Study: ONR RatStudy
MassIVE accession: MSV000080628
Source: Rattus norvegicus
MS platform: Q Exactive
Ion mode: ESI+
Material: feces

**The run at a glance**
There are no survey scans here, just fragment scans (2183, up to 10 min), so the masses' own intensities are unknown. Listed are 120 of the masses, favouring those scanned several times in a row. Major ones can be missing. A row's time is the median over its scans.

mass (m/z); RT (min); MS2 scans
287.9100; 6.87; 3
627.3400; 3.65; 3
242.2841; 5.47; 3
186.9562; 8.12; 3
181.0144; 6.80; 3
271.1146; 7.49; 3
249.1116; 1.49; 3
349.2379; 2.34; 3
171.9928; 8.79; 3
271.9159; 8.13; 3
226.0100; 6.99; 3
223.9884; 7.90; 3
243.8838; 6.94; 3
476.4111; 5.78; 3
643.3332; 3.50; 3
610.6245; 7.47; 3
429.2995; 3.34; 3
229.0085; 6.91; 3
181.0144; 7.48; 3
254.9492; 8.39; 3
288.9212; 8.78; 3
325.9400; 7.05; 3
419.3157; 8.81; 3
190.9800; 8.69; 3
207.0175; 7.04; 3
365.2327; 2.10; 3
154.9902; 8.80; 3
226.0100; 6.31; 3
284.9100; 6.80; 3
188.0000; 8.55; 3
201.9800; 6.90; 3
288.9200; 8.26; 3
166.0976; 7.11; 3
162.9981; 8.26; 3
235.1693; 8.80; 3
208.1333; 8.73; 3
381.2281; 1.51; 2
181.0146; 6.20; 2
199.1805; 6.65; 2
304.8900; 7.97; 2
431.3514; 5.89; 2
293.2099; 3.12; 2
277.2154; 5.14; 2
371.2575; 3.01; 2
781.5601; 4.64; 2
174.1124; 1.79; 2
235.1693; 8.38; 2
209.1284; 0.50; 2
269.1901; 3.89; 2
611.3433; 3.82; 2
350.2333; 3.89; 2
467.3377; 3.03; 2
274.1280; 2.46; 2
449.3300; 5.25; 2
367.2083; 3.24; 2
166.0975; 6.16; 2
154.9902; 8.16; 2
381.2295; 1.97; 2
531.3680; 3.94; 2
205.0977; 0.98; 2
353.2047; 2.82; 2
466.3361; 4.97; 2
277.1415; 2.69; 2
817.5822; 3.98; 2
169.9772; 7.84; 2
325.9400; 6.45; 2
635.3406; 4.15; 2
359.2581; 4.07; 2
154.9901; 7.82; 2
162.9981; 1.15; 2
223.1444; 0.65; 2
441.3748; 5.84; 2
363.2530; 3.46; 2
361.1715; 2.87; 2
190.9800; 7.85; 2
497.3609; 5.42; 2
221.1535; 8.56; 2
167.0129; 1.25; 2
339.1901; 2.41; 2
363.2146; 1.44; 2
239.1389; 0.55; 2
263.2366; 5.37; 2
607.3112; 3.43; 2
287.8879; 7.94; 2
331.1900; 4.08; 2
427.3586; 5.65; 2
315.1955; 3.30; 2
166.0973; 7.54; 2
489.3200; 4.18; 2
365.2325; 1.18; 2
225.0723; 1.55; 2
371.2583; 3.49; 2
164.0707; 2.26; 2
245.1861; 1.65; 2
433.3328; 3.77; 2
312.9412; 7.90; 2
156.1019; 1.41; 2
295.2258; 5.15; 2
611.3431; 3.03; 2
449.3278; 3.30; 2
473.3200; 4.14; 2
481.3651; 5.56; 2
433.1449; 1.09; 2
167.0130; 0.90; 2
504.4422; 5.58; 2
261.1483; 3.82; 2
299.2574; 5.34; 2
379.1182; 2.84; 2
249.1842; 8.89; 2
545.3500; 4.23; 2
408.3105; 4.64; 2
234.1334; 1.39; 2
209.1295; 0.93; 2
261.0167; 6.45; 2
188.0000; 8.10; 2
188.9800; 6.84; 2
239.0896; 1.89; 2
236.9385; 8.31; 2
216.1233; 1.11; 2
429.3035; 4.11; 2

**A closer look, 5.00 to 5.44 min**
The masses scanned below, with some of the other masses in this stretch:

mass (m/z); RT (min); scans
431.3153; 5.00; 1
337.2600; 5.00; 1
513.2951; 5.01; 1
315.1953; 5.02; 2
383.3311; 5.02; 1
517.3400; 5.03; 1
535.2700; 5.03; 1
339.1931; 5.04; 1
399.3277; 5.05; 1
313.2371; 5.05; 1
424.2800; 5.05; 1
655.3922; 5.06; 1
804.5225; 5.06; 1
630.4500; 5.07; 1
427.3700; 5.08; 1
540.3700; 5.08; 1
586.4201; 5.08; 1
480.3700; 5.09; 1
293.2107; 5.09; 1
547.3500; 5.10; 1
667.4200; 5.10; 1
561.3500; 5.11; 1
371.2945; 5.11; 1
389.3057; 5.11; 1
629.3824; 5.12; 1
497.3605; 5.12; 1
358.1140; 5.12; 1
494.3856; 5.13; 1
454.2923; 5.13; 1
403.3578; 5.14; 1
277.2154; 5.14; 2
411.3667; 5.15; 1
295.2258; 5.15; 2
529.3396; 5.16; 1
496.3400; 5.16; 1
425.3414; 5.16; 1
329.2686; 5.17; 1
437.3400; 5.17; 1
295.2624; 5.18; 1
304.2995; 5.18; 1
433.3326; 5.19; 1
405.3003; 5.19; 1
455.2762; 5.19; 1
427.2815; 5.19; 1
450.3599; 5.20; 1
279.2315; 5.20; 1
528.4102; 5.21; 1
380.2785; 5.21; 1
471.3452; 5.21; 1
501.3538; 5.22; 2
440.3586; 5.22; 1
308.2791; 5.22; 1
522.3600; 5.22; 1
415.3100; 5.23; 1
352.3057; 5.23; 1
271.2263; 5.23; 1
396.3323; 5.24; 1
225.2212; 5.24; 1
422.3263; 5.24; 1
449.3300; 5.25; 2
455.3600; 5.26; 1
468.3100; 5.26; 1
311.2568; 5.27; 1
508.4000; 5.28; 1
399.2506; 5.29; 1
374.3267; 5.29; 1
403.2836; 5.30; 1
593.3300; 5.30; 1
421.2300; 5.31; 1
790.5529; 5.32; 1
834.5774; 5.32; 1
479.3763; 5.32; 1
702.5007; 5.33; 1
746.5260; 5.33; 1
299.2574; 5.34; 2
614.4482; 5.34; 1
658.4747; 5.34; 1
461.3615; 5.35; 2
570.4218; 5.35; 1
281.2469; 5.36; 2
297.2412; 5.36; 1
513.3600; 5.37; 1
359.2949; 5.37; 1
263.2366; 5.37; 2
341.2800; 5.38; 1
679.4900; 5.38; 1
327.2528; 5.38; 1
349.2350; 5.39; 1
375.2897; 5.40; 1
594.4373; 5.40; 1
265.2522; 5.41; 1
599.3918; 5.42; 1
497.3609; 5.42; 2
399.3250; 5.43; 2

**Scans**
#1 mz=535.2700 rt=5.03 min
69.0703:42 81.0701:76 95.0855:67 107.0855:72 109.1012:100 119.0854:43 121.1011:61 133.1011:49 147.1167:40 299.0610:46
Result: By mass alone: 147.1167 C11H15+, 119.0854 C9H11+, 109.1012 C8H13+, 107.0855 C8H11+, 95.0855 C7H11+, 81.0701 C6H9+, 69.0703 C5H9+. No formula scored well. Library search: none.

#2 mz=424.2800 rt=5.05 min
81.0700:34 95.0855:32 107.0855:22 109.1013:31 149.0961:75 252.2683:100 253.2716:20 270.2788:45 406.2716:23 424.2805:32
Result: Ion C20H43NO6P+, likely [M+H]+ of C20H42NO6P; structure open. This scan alone may not settle the call.
Peak assignments:
81.0700: C6H9+
95.0855: C7H11+
107.0855: C8H11+
109.1013: C8H13+
149.0961: C10H13O+
252.2683: C17H34N+ loss of C3H9O6P
270.2788: C17H36NO+ loss of C3H7O5P
406.2716: C20H41NO5P+ loss of H2O
424.2805: C20H43NO6P+ precursor

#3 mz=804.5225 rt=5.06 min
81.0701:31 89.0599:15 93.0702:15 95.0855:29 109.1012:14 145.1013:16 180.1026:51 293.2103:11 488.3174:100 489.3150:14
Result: By mass alone: 145.1013 C11H13+, 109.1012 C8H13+, 95.0855 C7H11+, 93.0702 C7H9+, 89.0599 C4H9O2+, 81.0701 C6H9+. Often a marker: 89.0599 (polyethylene glycol unit); isomers are possible. No formula scored well. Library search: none.

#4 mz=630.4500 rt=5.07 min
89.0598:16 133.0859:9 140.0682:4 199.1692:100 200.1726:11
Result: By mass alone: 89.0598 C4H9O2+. Often a marker: 89.0598 (polyethylene glycol unit); isomers are possible. Formula candidates: C41H60NO4+ 0.12. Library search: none.

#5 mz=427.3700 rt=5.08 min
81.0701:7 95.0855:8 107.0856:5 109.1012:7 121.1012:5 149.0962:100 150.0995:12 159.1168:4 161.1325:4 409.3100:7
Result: By mass alone: 109.1012 C8H13+, 95.0855 C7H11+, 81.0701 C6H9+. No formula scored well. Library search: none.

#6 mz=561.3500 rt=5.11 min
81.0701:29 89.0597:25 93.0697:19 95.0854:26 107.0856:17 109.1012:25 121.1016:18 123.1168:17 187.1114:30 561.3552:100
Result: By mass alone: 123.1168 C9H15+, 109.1012 C8H13+, 107.0856 C8H11+, 95.0854 C7H11+, 93.0697 C7H9+, 89.0597 C4H9O2+, 81.0701 C6H9+. Often a marker: 89.0597 (polyethylene glycol unit); isomers are possible. Formula candidates: C26H49N4O9+ 0.09. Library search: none.

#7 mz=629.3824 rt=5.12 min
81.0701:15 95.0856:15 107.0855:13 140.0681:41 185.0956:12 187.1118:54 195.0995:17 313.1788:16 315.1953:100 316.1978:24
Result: Ion formula probably C40H53O6+.
Peak assignments:
81.0701: C6H9+
95.0856: C7H11+
107.0855: C8H11+
185.0956: C13H13O+
187.1118: C13H15O+
313.1788: C20H25O3+
315.1953: C20H27O3+

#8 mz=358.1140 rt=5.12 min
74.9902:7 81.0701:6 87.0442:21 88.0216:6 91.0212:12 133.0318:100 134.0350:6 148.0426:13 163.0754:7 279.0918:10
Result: Ion formula probably C16H24NO4S2+.
Peak assignments:
74.9902: C2H3OS+
81.0701: C6H9+
87.0442: C4H7O2+
88.0216: C3H6NS+
91.0212: C3H7OS+
133.0318: C5H9O2S+
148.0426: C5H10NO2S+
163.0754: C10H11O2+ loss of C6H13NO2S2
279.0918: C14H17NO3S+•

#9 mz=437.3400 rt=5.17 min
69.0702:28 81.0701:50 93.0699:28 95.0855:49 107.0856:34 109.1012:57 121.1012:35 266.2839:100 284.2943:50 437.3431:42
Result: Ion formula probably C30H45O2+. Likely class: Prenol lipids.
Peak assignments:
69.0702: C5H9+
81.0701: C6H9+
93.0699: C7H9+
95.0855: C7H11+
107.0856: C8H11+
109.1012: C8H13+
437.3431: C30H45O2+ precursor

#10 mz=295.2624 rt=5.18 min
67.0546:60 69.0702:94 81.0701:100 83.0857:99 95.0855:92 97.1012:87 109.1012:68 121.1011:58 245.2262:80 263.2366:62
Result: A weak lead: FA 18:1;O methyl ester, C19H36O3, [M+H-H2O]+.
Peak assignments:
67.0546: C5H7+
69.0702: C5H9+
81.0701: C6H9+
83.0857: C6H11+
95.0855: C7H11+
97.1012: C7H13+ loss of C12H22O2
109.1012: C8H13+ loss of C11H22O2
245.2262: C18H29+
263.2366: C18H31O+ loss of CH4O

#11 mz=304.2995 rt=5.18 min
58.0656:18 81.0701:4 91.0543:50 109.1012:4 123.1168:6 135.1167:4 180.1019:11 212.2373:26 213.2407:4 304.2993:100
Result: Tentatively Benzododecinium, CCCCCCCCCCCC[N+](C)(C)Cc1ccccc1 or a related isomer (C21H38N, [M]+). Likely class: Benzene and substituted derivatives.
Peak assignments:
58.0656: C3H8N+
81.0701: C6H9+
91.0543: C7H7+
109.1012: C8H13+ loss of C13H25N
123.1168: C9H15+ loss of C12H23N
135.1167: C10H15+ loss of C11H23N
212.2373: C14H30N+ loss of C7H8
304.2993: C21H38N+ precursor

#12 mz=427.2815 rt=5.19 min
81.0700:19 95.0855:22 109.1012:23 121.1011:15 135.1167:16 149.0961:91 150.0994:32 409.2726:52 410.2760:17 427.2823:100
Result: Ion formula probably C25H40NaO4+. This scan alone may not settle the call.
Peak assignments:
81.0700: C6H9+
95.0855: C7H11+
109.1012: C8H13+
135.1167: C10H15+
149.0961: C10H13O+
409.2726: C25H38NaO3+ loss of H2O
427.2823: C25H40NaO4+ precursor

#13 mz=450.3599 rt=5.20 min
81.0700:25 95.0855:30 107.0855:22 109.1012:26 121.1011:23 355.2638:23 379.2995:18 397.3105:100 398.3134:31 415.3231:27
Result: Ion C27H48NO4+, likely [M+NH4]+ of C27H44O4; structure open. Likely class: Steroids and steroid derivatives.
Candidates for C27H44O4 [M+NH4]+, with the chance of each:
3beta,7alpha-Dihydroxy-5-cholestenoate, CC(CCCC(C)C1CCC2C3C(O)C=C4CC(O)CCC4(C)C3CCC12C)C(=O)O: 17%
CC(CCCC(C)C1CCC2C3=CCC4CC(O)CCC4(C)C3CC(O)C21C)C(=O)O (in silico): 3%
other: 80%
Peak assignments:
81.0700: C6H9+
95.0855: C7H11+
107.0855: C8H11+
109.1012: C8H13+
355.2638: C24H35O2+
379.2995: C27H39O+
397.3105: C27H41O2+ loss of 2 H2O + NH3
415.3231: C27H43O3+ loss of H2O + NH3

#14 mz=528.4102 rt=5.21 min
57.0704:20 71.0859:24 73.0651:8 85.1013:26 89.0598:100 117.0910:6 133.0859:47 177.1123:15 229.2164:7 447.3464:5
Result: [M+NH4]+ of C26H54O9; probably CCCCCCCCCCOCCOCCOCCOCCOCCOCCOCCOCCO or a near isomer. Likely class: Organooxygen compounds.
Peak assignments:
57.0704: C4H9+
71.0859: C5H11+
73.0651: C4H9O+
85.1013: C6H13+
89.0598: C4H9O2+
117.0910: C6H13O2+
177.1123: C8H17O4+
229.2164: C14H29O2+

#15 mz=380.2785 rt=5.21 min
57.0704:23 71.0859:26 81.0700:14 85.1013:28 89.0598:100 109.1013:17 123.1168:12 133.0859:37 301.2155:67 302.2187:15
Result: Ion C22H38NO4+, likely [M+NH4]+ of C22H34O4; structure open.
Peak assignments:
57.0704: C4H9+
71.0859: C5H11+
81.0700: C6H9+
85.1013: C6H13+
109.1013: C8H13+
123.1168: C9H15+
301.2155: C20H29O2+

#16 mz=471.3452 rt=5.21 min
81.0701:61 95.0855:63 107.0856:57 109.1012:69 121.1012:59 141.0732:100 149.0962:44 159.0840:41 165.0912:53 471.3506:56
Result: By mass alone: 109.1012 C8H13+, 107.0856 C8H11+, 95.0855 C7H11+, 81.0701 C6H9+. No formula scored well. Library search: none.

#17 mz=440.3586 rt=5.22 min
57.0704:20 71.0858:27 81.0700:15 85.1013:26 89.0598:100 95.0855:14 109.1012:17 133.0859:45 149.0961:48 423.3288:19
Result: Tentatively CCCCCCCCCCOCCOCCOCCOCCOCCOCCO or a related isomer (C22H46O7, [M+NH4]+). Likely class: Organooxygen compounds.
Peak assignments:
57.0704: C4H9+
71.0858: C5H11+
81.0700: C6H9+
85.1013: C6H13+
89.0598: C4H9O2+
95.0855: C7H11+
109.1012: C8H13+
149.0961: C10H13O+

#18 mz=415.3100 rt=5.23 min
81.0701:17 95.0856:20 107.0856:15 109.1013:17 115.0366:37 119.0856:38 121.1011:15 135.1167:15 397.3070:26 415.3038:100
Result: By mass alone: 135.1167 C10H15+, 119.0856 C9H11+, 109.1013 C8H13+, 107.0856 C8H11+, 95.0856 C7H11+, 81.0701 C6H9+. No formula scored well. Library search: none.

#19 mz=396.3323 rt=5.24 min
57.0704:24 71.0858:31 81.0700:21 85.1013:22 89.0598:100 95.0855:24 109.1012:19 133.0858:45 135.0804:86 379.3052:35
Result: Ion C20H46NO6+, likely [M+NH4]+ of C20H42O6; structure open. This scan alone may not settle the call.
Candidates for C20H42O6 [M+NH4]+, with the chance of each:
2-[2-[2-[2-(2-decoxyethoxy)ethoxy]ethoxy]ethoxy]ethanol, CCCCCCCCCCOCCOCCOCCOCCOCCO: 12%
CCCCCCC(C)CCOCCOCCOCCOCCOCCO: 3%
CCCCCCCC(C)COCCOCCOCCOCCOCCO: 3%
other: 82%
Peak assignments:
57.0704: C4H9+
71.0858: C5H11+
81.0700: C6H9+
85.1013: C6H13+
89.0598: C4H9O2+
95.0855: C7H11+
109.1012: C8H13+
135.0804: C9H11O+
379.3052: C20H43O6+ loss of NH3

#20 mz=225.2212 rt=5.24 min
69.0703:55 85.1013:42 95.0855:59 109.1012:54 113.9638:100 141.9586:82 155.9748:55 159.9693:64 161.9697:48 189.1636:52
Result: Ion formula probably C15H29O+.

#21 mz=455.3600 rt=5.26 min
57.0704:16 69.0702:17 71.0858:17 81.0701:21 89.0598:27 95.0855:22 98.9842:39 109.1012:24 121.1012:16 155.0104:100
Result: By mass alone: 109.1012 C8H13+, 95.0855 C7H11+, 89.0598 C4H9O2+, 81.0701 C6H9+, 71.0858 C5H11+, 69.0702 C5H9+, 57.0704 C4H9+. Often a marker: 89.0598 (polyethylene glycol unit); isomers are possible. No formula scored well. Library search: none.

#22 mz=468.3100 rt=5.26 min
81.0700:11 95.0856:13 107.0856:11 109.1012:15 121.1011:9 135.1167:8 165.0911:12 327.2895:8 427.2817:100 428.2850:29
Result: By mass alone: 135.1167 C10H15+, 109.1012 C8H13+, 107.0856 C8H11+, 95.0856 C7H11+, 81.0700 C6H9+. Formula candidates: C29H42NO4+ 0.45. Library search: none.

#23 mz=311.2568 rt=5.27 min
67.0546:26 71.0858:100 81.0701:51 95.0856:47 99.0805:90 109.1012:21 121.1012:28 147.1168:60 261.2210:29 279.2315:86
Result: A weak lead: FA 18:2;O methyl ester, C19H34O3, [M+H]+.
Peak assignments:
67.0546: C5H7+
71.0858: C5H11+
81.0701: C6H9+
95.0856: C7H11+
99.0805: C6H11O+
109.1012: C8H13+
147.1168: C11H15+
261.2210: C18H29O+
279.2315: C18H31O2+ loss of CH4O

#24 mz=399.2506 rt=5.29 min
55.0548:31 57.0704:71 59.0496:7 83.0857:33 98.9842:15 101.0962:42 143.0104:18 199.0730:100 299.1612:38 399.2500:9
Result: Tri(butoxyethyl)phosphate, CCCCOCCOP(=O)(OCCOCCCC)OCCOCCCC; C18H39O7P, [M+H]+. No standard was run. Likely class: Organic phosphoric acids and derivatives.
Candidates for C18H39O7P [M+H]+, with the chance of each:
Tri(butoxyethyl)phosphate, CCCCOCCOP(=O)(OCCOCCCC)OCCOCCCC: 96%
other: 4%
Peak assignments:
55.0548: C4H7+
57.0704: C4H9+
59.0496: C3H7O+
83.0857: C6H11+
98.9842: H4O4P+
101.0962: C6H13O+
143.0104: C2H8O5P+
199.0730: C6H16O5P+
299.1612: C12H28O6P+ loss of C6H12O
399.2500: C18H40O7P+ precursor

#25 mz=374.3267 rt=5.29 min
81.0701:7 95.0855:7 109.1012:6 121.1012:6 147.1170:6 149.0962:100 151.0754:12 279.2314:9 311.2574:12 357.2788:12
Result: Ion formula probably C21H44NO4+. This scan alone may not settle the call.
Peak assignments:
81.0701: C6H9+
95.0855: C7H11+
109.1012: C8H13+
147.1170: C11H15+
149.0962: C10H13O+
151.0754: C9H11O2+
279.2314: C18H31O2+
311.2574: C19H35O3+

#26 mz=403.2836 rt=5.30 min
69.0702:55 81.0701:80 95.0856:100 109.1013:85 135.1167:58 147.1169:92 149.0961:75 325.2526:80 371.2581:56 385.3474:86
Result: Ion formula probably C25H39O4+.
Peak assignments:
69.0702: C5H9+
81.0701: C6H9+
95.0856: C7H11+
109.1013: C8H13+
135.1167: C10H15+
147.1169: C11H15+
149.0961: C10H13O+
325.2526: C23H33O+ loss of C2H6O3
371.2581: C24H35O3+ loss of CH4O

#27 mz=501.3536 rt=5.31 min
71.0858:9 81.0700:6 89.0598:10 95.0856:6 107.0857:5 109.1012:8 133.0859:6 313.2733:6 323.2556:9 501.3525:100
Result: Ion C29H50NaO5+, likely [M+Na]+ of C29H50O5; structure open. This scan alone may not settle the call.
Peak assignments:
71.0858: C5H11+
81.0700: C6H9+
95.0856: C7H11+
107.0857: C8H11+
109.1012: C8H13+
313.2733: C19H37O3+ loss of C10H13NaO2
323.2556: C18H36NaO3+ loss of C11H14O2
501.3525: C29H50NaO5+ precursor

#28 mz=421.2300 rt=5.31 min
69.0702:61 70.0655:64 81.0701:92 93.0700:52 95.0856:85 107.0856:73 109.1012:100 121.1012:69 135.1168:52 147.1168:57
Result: Elutes with scan 24, and the two masses fit one molecule, C18H39O7P, as [M+H]+ there and [M+Na]+ here. Without that clue: By mass alone: 147.1168 C11H15+, 135.1168 C10H15+, 109.1012 C8H13+, 107.0856 C8H11+, 95.0856 C7H11+, 93.0700 C7H9+, 81.0701 C6H9+, 70.0655 C4H8N+, 69.0702 C5H9+. Often a marker: 70.0655 (proline immonium); isomers are possible. Formula candidates: C26H33N2OS+ 0.10. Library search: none.

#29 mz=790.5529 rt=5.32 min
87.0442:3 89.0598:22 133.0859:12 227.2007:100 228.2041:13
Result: [M+NH4]+ of C38H76O15; probably CCCCCCCCCCCC(=O)OCCOCCOCCOCCOCCOCCOCCOCCOCCOCCOCCOCCOCCO or a near isomer. Likely class: Fatty Acyls.
Peak assignments:
89.0598: C4H9O2+
227.2007: C14H27O2+

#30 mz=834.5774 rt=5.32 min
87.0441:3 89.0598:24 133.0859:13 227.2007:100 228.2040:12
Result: [M+NH4]+ of C40H80O16; probably CCCCCCCCCCCC(=O)OCCOCCOCCOCCOCCOCCOCCOCCOCCOCCOCCOCCOCCOCCO or a near isomer. Likely class: Fatty Acyls.
Peak assignments:
89.0598: C4H9O2+
227.2007: C14H27O2+

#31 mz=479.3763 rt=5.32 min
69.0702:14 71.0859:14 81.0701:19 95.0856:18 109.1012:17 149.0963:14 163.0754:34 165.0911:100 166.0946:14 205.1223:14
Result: Ion C29H51O5+, likely [M+H]+ of C29H50O5; structure open. This scan alone may not settle the call.
Candidates for C29H50O5 [M+H]+, with the chance of each:
Cc1c(C)c2c(c(C)c1O)CCC(C)(CCCC(C)CCCC(C)(O)CCC(O)C(C)(C)O)O2: 22%
CCC(O)C(O)CCC(C)(O)CCCC(C)CCCC1(C)CCc2c(C)c(O)c(C)c(C)c2O1: 4%
Cc1c(C)c2c(c(C)c1O)CCC(C)(CCCC(CO)CCCC(CO)CCCC(C)CO)O2: 4%
other: 70%
Peak assignments:
69.0702: C5H9+
71.0859: C5H11+
81.0701: C6H9+
95.0856: C7H11+
109.1012: C8H13+
149.0963: C10H13O+
163.0754: C10H11O2+
165.0911: C10H13O2+
205.1223: C13H17O2+

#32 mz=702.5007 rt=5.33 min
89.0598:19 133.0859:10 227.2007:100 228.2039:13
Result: [M+NH4]+ of C34H68O13; probably CCCCCCCCCCCC(=O)OCCOCCOCCOCCOCCOCCOCCOCCOCCOCCOCCO or a near isomer. Likely class: Fatty Acyls.
Peak assignments:
89.0598: C4H9O2+
227.2007: C14H27O2+

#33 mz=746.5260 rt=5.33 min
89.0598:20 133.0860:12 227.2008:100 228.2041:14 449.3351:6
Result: [M+NH4]+ of C36H72O14; probably CCCCCCCCCCCC(=O)OCCOCCOCCOCCOCCOCCOCCOCCOCCOCCOCCOCCO or a near isomer.
Peak assignments:
89.0598: C4H9O2+
227.2008: C14H27O2+

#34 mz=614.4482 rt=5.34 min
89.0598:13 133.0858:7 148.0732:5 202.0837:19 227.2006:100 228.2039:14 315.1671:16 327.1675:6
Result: Tentatively CCCCCCCCCCCC(=O)OCCOCCOCCOCCOCCOCCOCCOCCOCCO or a related isomer (C30H60O11, [M+NH4]+). Likely class: Fatty Acyls.
Peak assignments:
89.0598: C4H9O2+
227.2006: C14H27O2+

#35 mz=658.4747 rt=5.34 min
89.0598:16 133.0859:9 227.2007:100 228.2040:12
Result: Tentatively CCCCCCCCCCCC(=O)OCCOCCOCCOCCOCCOCCOCCOCCOCCOCCO or a related isomer (C32H64O12, [M+NH4]+). Likely class: Fatty Acyls.
Peak assignments:
89.0598: C4H9O2+
227.2007: C14H27O2+

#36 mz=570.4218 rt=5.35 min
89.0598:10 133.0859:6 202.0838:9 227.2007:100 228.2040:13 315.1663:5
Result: Tentatively CCCCCCCCCCCC(=O)OCCOCCOCCOCCOCCOCCOCCOCCO or a related isomer (C28H56O10, [M+NH4]+). Likely class: Fatty Acyls.
Peak assignments:
89.0598: C4H9O2+
227.2007: C14H27O2+
315.1663: C12H27O9+

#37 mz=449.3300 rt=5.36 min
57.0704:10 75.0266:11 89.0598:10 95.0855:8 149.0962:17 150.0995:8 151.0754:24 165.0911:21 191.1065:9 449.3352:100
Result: By mass alone: 95.0855 C7H11+, 89.0598 C4H9O2+, 57.0704 C4H9+. Often a marker: 89.0598 (polyethylene glycol unit); isomers are possible. Formula candidates: C24H49O5S+ 0.38. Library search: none.

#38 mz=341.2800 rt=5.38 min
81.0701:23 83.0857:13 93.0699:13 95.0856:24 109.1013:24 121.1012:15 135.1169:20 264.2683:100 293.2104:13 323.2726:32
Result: By mass alone: 135.1169 C10H15+, 109.1013 C8H13+, 95.0856 C7H11+, 93.0699 C7H9+, 83.0857 C6H11+, 81.0701 C6H9+. No formula scored well. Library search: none.

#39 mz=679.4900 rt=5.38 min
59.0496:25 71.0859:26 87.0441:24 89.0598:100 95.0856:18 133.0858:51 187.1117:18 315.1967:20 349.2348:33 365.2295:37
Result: By mass alone: 95.0856 C7H11+, 89.0598 C4H9O2+, 87.0441 C4H7O2+, 71.0859 C5H11+, 59.0496 C3H7O+. Often a marker: 89.0598 (polyethylene glycol unit); isomers are possible. Formula candidates: C38H67N2O8+ 0.12. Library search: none.

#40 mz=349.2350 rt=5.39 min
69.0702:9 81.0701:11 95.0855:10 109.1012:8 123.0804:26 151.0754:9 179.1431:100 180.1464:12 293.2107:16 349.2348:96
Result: Ion formula probably C19H34NaO4+.
Peak assignments:
69.0702: C5H9+
81.0701: C6H9+
95.0855: C7H11+
109.1012: C8H13+
123.0804: C8H11O+
151.0754: C9H11O2+
179.1431: C12H19O+ loss of C7H15NaO3
349.2348: C19H34NaO4+ precursor

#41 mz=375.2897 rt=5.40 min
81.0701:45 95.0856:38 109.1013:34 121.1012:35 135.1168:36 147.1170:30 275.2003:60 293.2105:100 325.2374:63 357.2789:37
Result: Ion formula C24H39O3+; adduct and structure open. This scan alone may not settle the call.
Peak assignments:
81.0701: C6H9+
95.0856: C7H11+
109.1013: C8H13+
135.1168: C10H15+
147.1170: C11H15+
275.2003: C18H27O2+ loss of C6H12O
293.2105: C18H29O3+ loss of C6H10
357.2789: C24H37O2+ loss of H2O

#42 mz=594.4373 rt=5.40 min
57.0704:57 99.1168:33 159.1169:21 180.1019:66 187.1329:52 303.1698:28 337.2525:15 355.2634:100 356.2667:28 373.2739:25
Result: Ion formula probably C34H60NO7+.
Peak assignments:
57.0704: C4H9+
99.1168: C7H15+
159.1169: C12H15+
180.1019: C10H14NO2+
187.1329: C10H19O3+
373.2739: C24H37O3+

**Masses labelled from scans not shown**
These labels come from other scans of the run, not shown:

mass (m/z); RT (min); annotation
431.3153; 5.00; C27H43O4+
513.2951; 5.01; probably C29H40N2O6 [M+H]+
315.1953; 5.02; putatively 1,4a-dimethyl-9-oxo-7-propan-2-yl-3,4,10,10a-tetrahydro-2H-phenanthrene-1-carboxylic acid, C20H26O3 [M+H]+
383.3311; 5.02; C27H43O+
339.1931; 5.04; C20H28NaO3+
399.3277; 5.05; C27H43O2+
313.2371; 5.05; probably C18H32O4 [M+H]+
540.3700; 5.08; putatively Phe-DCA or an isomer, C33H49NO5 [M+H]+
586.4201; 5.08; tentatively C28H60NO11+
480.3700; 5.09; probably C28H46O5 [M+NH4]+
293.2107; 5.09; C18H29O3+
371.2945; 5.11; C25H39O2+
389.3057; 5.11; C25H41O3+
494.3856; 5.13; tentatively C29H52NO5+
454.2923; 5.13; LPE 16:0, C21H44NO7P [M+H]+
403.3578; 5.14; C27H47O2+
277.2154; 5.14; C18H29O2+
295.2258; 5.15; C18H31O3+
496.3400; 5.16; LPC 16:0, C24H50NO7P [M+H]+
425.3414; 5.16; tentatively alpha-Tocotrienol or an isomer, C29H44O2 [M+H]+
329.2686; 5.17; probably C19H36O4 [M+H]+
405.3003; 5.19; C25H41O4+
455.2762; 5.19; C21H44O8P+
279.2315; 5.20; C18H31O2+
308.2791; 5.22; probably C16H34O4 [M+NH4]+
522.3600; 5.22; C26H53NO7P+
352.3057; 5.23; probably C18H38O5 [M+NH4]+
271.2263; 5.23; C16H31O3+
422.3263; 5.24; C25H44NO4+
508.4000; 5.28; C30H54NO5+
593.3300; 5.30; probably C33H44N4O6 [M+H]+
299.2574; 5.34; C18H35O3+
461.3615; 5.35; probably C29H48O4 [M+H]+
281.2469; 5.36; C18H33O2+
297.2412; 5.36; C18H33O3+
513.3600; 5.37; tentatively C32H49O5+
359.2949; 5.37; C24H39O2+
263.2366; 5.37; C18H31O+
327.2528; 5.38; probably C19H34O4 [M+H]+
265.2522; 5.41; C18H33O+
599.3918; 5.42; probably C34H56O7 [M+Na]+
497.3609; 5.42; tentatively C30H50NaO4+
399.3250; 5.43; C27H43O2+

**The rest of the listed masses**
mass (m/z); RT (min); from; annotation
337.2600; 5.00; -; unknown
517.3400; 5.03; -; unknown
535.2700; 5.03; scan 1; unknown
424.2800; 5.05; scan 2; probably C20H42NO6P [M+H]+
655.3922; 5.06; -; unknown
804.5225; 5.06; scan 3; unknown
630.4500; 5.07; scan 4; unknown
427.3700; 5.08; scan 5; unknown
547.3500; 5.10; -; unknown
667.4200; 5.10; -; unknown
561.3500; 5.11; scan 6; unknown
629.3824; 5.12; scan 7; tentatively C40H53O6+
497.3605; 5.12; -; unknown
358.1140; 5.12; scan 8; tentatively C16H24NO4S2+
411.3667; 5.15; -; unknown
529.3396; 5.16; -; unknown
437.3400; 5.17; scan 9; tentatively C30H45O2+
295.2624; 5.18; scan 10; tentatively FA 18:1;O methyl ester, C19H36O3 [M+H-H2O]+
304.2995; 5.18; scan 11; tentatively Benzododecinium or an isomer, C21H38N [M]+, usually a lab contaminant
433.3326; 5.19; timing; probably [M+H]+ of the molecule that gives 450.3599 (C27H44O4)
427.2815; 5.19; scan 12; tentatively C25H40NaO4+
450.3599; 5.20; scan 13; probably C27H44O4 [M+NH4]+
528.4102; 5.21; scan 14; likely CCCCCCCCCCOCCOCCOCCOCCOCCOCCOCCOCCO or an isomer, C26H54O9 [M+NH4]+, usually a lab contaminant
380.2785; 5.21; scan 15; probably C22H34O4 [M+NH4]+
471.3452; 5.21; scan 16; unknown
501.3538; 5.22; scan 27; probably C29H50O5 [M+Na]+
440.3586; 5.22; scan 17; tentatively CCCCCCCCCCOCCOCCOCCOCCOCCOCCO or an isomer, C22H46O7 [M+NH4]+, usually a lab contaminant
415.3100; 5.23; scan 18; unknown
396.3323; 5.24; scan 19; probably C20H42O6 [M+NH4]+
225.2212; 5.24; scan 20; tentatively C15H29O+
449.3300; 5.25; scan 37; unknown
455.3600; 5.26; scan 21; unknown
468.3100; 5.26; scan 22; unknown
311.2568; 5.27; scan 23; tentatively FA 18:2;O methyl ester, C19H34O3 [M+H]+
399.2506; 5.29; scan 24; Tri(butoxyethyl)phosphate, C18H39O7P [M+H]+, usually a lab contaminant
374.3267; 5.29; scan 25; tentatively C21H44NO4+
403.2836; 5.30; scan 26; tentatively C25H39O4+
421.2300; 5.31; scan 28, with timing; probably [M+Na]+ of the molecule that gives 399.2506 (Tri(butoxyethyl)phosphate), usually a lab contaminant
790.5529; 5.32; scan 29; likely CCCCCCCCCCCC(=O)OCCOCCOCCOCCOCCOCCOCCOCCOCCOCCOCCOCCOCCO or an isomer, C38H76O15 [M+NH4]+, usually a lab contaminant
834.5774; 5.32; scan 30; likely CCCCCCCCCCCC(=O)OCCOCCOCCOCCOCCOCCOCCOCCOCCOCCOCCOCCOCCOCCO or an isomer, C40H80O16 [M+NH4]+, usually a lab contaminant
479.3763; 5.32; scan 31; probably C29H50O5 [M+H]+
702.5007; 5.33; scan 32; likely CCCCCCCCCCCC(=O)OCCOCCOCCOCCOCCOCCOCCOCCOCCOCCOCCO or an isomer, C34H68O13 [M+NH4]+, usually a lab contaminant
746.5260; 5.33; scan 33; likely CCCCCCCCCCCC(=O)OCCOCCOCCOCCOCCOCCOCCOCCOCCOCCOCCOCCO or an isomer, C36H72O14 [M+NH4]+, usually a lab contaminant
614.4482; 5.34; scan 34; tentatively CCCCCCCCCCCC(=O)OCCOCCOCCOCCOCCOCCOCCOCCOCCO or an isomer, C30H60O11 [M+NH4]+, usually a lab contaminant
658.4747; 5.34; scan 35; tentatively CCCCCCCCCCCC(=O)OCCOCCOCCOCCOCCOCCOCCOCCOCCOCCO or an isomer, C32H64O12 [M+NH4]+, usually a lab contaminant
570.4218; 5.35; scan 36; tentatively CCCCCCCCCCCC(=O)OCCOCCOCCOCCOCCOCCOCCOCCO or an isomer, C28H56O10 [M+NH4]+, usually a lab contaminant
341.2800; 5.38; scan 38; unknown
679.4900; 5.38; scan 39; unknown
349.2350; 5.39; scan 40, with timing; probably [M+Na]+ of the molecule that gives 327.2528 (C19H34O4)
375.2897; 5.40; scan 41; probably C24H39O3+
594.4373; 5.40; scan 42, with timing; probably [M+NH4]+ of the molecule that gives 599.3918 (C34H56O7)

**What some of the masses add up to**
- At 5.20 min, 2 masses probably come from one molecule, C27H44O4: 450.3599 [M+NH4]+ and 433.3326 [M+H]+.
- At 5.29 min, 2 masses probably come from one molecule, Tri(butoxyethyl)phosphate (C18H39O7P), usually a lab contaminant: 399.2506 [M+H]+ and 421.2300 [M+Na]+.
- At 5.38 min, 2 masses probably come from one molecule, C19H34O4: 327.2528 [M+H]+ and 349.2350 [M+Na]+.
- At 5.42 min, 2 masses probably come from one molecule, C34H56O7: 599.3918 [M+Na]+ and 594.4373 [M+NH4]+.